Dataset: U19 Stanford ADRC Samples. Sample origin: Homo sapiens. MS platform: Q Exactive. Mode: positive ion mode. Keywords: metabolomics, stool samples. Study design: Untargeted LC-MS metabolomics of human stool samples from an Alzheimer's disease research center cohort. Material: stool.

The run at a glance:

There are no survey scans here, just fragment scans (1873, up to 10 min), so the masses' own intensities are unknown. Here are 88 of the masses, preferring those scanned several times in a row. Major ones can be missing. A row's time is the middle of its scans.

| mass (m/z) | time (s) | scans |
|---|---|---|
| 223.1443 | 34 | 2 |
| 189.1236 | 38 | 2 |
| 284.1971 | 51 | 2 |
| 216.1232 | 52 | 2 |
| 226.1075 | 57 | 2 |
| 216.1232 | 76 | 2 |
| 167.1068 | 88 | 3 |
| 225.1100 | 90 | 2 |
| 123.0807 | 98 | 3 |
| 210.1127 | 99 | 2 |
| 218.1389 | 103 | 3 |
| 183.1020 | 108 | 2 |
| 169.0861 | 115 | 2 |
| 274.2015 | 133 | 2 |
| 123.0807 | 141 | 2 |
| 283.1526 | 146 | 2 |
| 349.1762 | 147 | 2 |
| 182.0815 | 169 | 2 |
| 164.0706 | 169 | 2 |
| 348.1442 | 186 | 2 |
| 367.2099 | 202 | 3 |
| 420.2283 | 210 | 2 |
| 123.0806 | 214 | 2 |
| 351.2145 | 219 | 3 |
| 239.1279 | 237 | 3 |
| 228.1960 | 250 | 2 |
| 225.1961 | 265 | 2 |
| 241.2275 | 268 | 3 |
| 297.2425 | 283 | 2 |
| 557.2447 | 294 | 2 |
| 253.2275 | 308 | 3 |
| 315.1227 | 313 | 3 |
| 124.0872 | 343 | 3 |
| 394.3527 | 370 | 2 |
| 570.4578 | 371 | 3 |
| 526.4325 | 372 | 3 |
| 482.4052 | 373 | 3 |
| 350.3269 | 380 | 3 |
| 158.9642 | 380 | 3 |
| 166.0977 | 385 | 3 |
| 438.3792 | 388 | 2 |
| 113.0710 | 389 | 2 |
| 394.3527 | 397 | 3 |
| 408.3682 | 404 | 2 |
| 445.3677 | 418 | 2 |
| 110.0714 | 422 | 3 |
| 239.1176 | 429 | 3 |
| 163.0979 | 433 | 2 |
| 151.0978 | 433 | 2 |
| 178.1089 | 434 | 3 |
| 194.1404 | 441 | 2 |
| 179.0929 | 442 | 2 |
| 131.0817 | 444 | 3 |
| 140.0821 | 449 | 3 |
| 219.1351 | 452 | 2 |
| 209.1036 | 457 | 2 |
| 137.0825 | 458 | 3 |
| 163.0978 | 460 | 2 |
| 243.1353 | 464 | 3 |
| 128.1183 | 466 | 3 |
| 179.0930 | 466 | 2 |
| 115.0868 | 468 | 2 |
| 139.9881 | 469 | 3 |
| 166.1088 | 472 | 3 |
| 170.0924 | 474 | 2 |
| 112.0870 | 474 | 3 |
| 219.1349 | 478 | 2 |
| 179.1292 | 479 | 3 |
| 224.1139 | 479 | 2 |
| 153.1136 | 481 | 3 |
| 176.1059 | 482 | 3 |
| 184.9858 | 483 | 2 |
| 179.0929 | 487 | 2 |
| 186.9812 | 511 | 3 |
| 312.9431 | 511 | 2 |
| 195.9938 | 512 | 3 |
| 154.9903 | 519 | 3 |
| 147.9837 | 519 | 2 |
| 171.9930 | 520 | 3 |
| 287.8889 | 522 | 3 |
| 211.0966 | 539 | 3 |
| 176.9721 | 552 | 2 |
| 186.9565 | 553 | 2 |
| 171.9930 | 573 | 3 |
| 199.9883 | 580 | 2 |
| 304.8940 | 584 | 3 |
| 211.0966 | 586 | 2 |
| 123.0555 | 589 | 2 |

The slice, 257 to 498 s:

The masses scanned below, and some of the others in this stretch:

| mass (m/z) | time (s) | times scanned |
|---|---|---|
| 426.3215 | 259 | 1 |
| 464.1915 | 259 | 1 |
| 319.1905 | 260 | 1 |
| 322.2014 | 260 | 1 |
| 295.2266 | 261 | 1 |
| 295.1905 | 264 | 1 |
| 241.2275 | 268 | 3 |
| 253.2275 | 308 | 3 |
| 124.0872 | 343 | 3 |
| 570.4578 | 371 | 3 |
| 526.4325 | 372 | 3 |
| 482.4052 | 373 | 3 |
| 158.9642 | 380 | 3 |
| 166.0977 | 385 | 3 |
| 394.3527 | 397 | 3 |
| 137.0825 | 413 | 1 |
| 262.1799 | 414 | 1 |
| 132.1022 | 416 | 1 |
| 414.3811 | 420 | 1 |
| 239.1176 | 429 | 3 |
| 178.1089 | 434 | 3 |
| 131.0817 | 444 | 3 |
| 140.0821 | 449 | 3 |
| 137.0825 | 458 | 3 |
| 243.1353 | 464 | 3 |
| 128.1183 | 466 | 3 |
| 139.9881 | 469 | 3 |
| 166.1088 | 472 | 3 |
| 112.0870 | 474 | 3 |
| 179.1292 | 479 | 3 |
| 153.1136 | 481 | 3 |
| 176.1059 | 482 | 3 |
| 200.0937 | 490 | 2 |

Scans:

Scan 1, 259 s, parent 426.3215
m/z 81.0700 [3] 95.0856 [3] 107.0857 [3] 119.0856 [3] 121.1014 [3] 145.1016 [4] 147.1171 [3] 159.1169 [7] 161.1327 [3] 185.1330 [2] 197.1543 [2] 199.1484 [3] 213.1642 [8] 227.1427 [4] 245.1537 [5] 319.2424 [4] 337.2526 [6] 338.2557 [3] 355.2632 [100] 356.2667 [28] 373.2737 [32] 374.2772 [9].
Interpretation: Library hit: cholic acid; C24H40O5; [M+NH4]+; CC(CCC(=O)O)C1CCC2C3C(O)CC4CC(O)CCC4(C)C3CC(O)C12C.
Peak formulas, by exact mass:
  81.0700: C6H9+
  95.0856: C7H11+
  107.0857: C8H11+
  119.0856: C9H11+
  121.1014: C9H13+
  145.1016: C11H13+
  147.1171: C11H15+
  159.1169: C12H15+
  161.1327: C12H17+
  185.1330: C14H17+
  199.1484: C15H19+
  213.1642: C16H21+
  227.1427: C16H19O+
  337.2526: C24H33O+
  355.2632: C24H35O2+
  373.2737: C24H37O3+ loss of 2 H2O + NH3

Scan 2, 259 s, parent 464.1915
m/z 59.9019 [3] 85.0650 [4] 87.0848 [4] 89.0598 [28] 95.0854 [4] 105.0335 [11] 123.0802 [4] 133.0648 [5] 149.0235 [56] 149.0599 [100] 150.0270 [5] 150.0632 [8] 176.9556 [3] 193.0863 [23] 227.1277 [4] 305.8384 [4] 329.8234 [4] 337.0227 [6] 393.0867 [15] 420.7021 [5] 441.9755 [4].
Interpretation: Likely formula C23H26O9 ([M+NH4]+, ion C23H30NO9+).
Ranked candidates for C23H26O9 [M+NH4]+:
  O=C(OCCOCCOC(=O)c1ccccc1C(=O)OCCOCCO)c1ccccc1 (in silico) 23%
  other 77%
Peak formulas, by exact mass:
  89.0598: C4H9O2+
  95.0854: C7H11+
  105.0335: C7H5O+
  133.0648: C9H9O+
  149.0235: C8H5O3+
  149.0599: C9H9O2+
  193.0863: C11H13O3+

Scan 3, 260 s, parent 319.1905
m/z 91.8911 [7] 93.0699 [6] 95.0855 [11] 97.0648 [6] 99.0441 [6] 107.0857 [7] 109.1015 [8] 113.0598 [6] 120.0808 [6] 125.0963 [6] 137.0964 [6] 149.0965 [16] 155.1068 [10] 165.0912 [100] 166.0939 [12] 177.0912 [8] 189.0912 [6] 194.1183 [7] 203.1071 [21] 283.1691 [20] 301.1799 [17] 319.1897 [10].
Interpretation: The ion is C19H27O4+.
Peak formulas, by exact mass:
  93.0699: C7H9+
  95.0855: C7H11+
  97.0648: C6H9O+
  99.0441: C5H7O2+
  107.0857: C8H11+
  109.1015: C8H13+
  113.0598: C6H9O2+
  125.0963: C8H13O+
  137.0964: C9H13O+
  149.0965: C10H13O+
  155.1068: C9H15O2+
  165.0912: C10H13O2+
  177.0912: C11H13O2+
  189.0912: C12H13O2+
  203.1071: C13H15O2+
  283.1691: C19H23O2+ loss of 2 H2O
  301.1799: C19H25O3+ loss of H2O
  319.1897: precursor

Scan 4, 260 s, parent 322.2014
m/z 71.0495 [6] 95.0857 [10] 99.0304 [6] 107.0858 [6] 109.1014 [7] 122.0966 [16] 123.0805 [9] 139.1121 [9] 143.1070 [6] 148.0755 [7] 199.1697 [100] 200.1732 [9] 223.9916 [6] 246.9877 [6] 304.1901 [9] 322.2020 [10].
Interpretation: The ion is C18H28NO4+.
Peak formulas, by exact mass:
  71.0495: C4H7O+
  95.0857: C7H11+
  107.0858: C8H11+
  109.1014: C8H13+
  122.0966: C8H12N+
  123.0805: C8H11O+
  139.1121: C9H15O+
  143.1070: C8H15O2+
  148.0755: C9H10NO+
  199.1697: C12H23O2+
  304.1901: C18H26NO3+ loss of H2O
  322.2020: precursor

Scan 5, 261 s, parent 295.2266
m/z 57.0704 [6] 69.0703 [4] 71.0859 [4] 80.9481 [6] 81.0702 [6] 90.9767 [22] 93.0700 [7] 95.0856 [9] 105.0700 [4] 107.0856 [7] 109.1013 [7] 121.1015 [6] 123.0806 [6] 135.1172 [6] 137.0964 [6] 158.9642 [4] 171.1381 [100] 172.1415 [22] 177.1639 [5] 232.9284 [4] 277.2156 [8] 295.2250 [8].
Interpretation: The ion is C18H31O3+.
Peak formulas, by exact mass:
  57.0704: C4H9+
  71.0859: C5H11+
  81.0702: C6H9+
  93.0700: C7H9+
  95.0856: C7H11+
  107.0856: C8H11+
  109.1013: C8H13+
  121.1015: C9H13+
  123.0806: C8H11O+
  135.1172: C10H15+
  137.0964: C9H13O+
  171.1381: C10H19O2+
  177.1639: C13H21+
  277.2156: C18H29O2+ loss of H2O
  295.2250: precursor

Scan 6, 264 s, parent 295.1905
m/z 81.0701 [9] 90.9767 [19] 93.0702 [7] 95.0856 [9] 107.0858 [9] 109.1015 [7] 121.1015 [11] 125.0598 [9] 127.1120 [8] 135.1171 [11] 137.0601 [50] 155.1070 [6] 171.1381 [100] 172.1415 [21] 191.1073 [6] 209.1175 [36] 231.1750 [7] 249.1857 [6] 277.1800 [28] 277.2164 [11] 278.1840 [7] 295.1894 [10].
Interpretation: The ion is C17H27O4+.
Peak formulas, by exact mass:
  81.0701: C6H9+
  93.0702: C7H9+
  95.0856: C7H11+
  107.0858: C8H11+
  109.1015: C8H13+
  121.1015: C9H13+
  125.0598: C7H9O2+
  127.1120: C8H15O+
  135.1171: C10H15+
  137.0601: C8H9O2+
  155.1070: C9H15O2+
  171.1381: C10H19O2+
  191.1073: C12H15O2+
  209.1175: C12H17O3+ loss of C5H10O
  231.1750: C16H23O+ loss of CH2O2 + H2O
  249.1857: C16H25O2+ loss of CH2O2
  277.1800: C17H25O3+ loss of H2O
  295.1894: precursor

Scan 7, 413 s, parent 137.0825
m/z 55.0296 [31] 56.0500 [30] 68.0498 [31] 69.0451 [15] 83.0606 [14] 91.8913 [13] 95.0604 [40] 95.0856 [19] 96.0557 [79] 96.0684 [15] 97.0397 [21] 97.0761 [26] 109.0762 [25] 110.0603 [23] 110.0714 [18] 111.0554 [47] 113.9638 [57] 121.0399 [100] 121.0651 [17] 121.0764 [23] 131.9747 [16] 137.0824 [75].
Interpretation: Ion formula probably C6H9N4+.

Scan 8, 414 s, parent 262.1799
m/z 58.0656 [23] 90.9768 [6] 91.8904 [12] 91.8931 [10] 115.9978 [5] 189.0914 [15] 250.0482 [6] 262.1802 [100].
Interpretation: Ion formula probably C16H24NO2+.

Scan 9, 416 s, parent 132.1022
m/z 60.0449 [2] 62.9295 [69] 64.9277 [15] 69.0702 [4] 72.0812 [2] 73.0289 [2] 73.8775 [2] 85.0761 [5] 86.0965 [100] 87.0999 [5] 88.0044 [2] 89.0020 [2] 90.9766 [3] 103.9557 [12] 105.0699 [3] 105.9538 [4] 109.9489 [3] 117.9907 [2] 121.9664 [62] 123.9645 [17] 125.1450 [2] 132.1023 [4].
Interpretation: Likely formula C6H13NO2 ([M+H]+, ion C6H14NO2+). Some main peaks are unassigned, so the spectrum may be mixed.

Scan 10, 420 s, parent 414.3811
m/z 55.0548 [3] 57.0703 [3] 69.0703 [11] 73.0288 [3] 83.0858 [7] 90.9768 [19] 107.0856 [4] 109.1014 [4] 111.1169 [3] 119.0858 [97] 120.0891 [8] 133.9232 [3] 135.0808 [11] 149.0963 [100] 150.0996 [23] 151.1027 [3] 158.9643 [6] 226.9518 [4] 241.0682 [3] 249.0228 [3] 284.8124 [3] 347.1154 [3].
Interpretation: Ion formula probably C29H49O+. What was isolated is the M+1 isotope of that ion.

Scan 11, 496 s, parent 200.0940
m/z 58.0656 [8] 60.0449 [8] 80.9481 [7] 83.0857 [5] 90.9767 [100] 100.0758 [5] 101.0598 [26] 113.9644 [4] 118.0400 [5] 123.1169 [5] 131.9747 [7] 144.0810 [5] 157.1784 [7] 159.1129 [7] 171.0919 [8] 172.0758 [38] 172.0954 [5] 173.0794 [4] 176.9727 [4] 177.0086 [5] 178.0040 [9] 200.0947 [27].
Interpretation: Ion formula probably C10H10N5+. This spectrum alone may not be enough to confirm it.

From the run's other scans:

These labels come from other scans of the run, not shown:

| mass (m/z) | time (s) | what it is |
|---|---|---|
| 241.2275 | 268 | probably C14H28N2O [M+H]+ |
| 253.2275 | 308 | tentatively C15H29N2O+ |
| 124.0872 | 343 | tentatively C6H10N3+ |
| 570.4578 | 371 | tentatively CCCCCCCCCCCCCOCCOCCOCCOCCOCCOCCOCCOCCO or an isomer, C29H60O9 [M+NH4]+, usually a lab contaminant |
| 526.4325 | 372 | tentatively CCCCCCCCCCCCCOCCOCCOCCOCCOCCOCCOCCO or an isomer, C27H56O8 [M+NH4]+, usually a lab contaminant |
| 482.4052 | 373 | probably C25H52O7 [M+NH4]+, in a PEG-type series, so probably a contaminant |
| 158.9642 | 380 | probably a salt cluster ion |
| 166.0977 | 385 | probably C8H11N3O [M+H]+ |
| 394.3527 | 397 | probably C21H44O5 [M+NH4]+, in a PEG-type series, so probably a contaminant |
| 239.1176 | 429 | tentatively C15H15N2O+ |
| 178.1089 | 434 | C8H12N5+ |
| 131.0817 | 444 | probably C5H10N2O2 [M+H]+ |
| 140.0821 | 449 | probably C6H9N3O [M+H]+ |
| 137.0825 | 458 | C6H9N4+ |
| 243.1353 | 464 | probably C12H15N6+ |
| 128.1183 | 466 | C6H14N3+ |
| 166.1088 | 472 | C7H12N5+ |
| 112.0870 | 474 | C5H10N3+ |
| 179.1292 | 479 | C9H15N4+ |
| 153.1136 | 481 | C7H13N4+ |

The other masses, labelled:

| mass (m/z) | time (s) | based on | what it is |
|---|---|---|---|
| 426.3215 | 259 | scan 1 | putatively cholic acid, C24H40O5 [M+NH4]+ |
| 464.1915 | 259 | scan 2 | probably C23H26O9 [M+NH4]+ |
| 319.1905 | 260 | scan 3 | C19H27O4+ |
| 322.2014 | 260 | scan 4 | C18H28NO4+ |
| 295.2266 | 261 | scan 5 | C18H31O3+ |
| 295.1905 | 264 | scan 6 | C17H27O4+ |
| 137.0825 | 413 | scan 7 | tentatively C6H9N4+ |
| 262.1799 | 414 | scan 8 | tentatively C16H24NO2+ |
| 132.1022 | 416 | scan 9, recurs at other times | probably C6H13NO2 [M+H]+ (the spectrum may be mixed) (perhaps background, or a peak's tail) |
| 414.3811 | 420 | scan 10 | perhaps an isotope peak of C29H49O+ |
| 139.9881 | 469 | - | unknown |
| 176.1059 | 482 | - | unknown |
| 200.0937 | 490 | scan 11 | tentatively C10H10N5+ |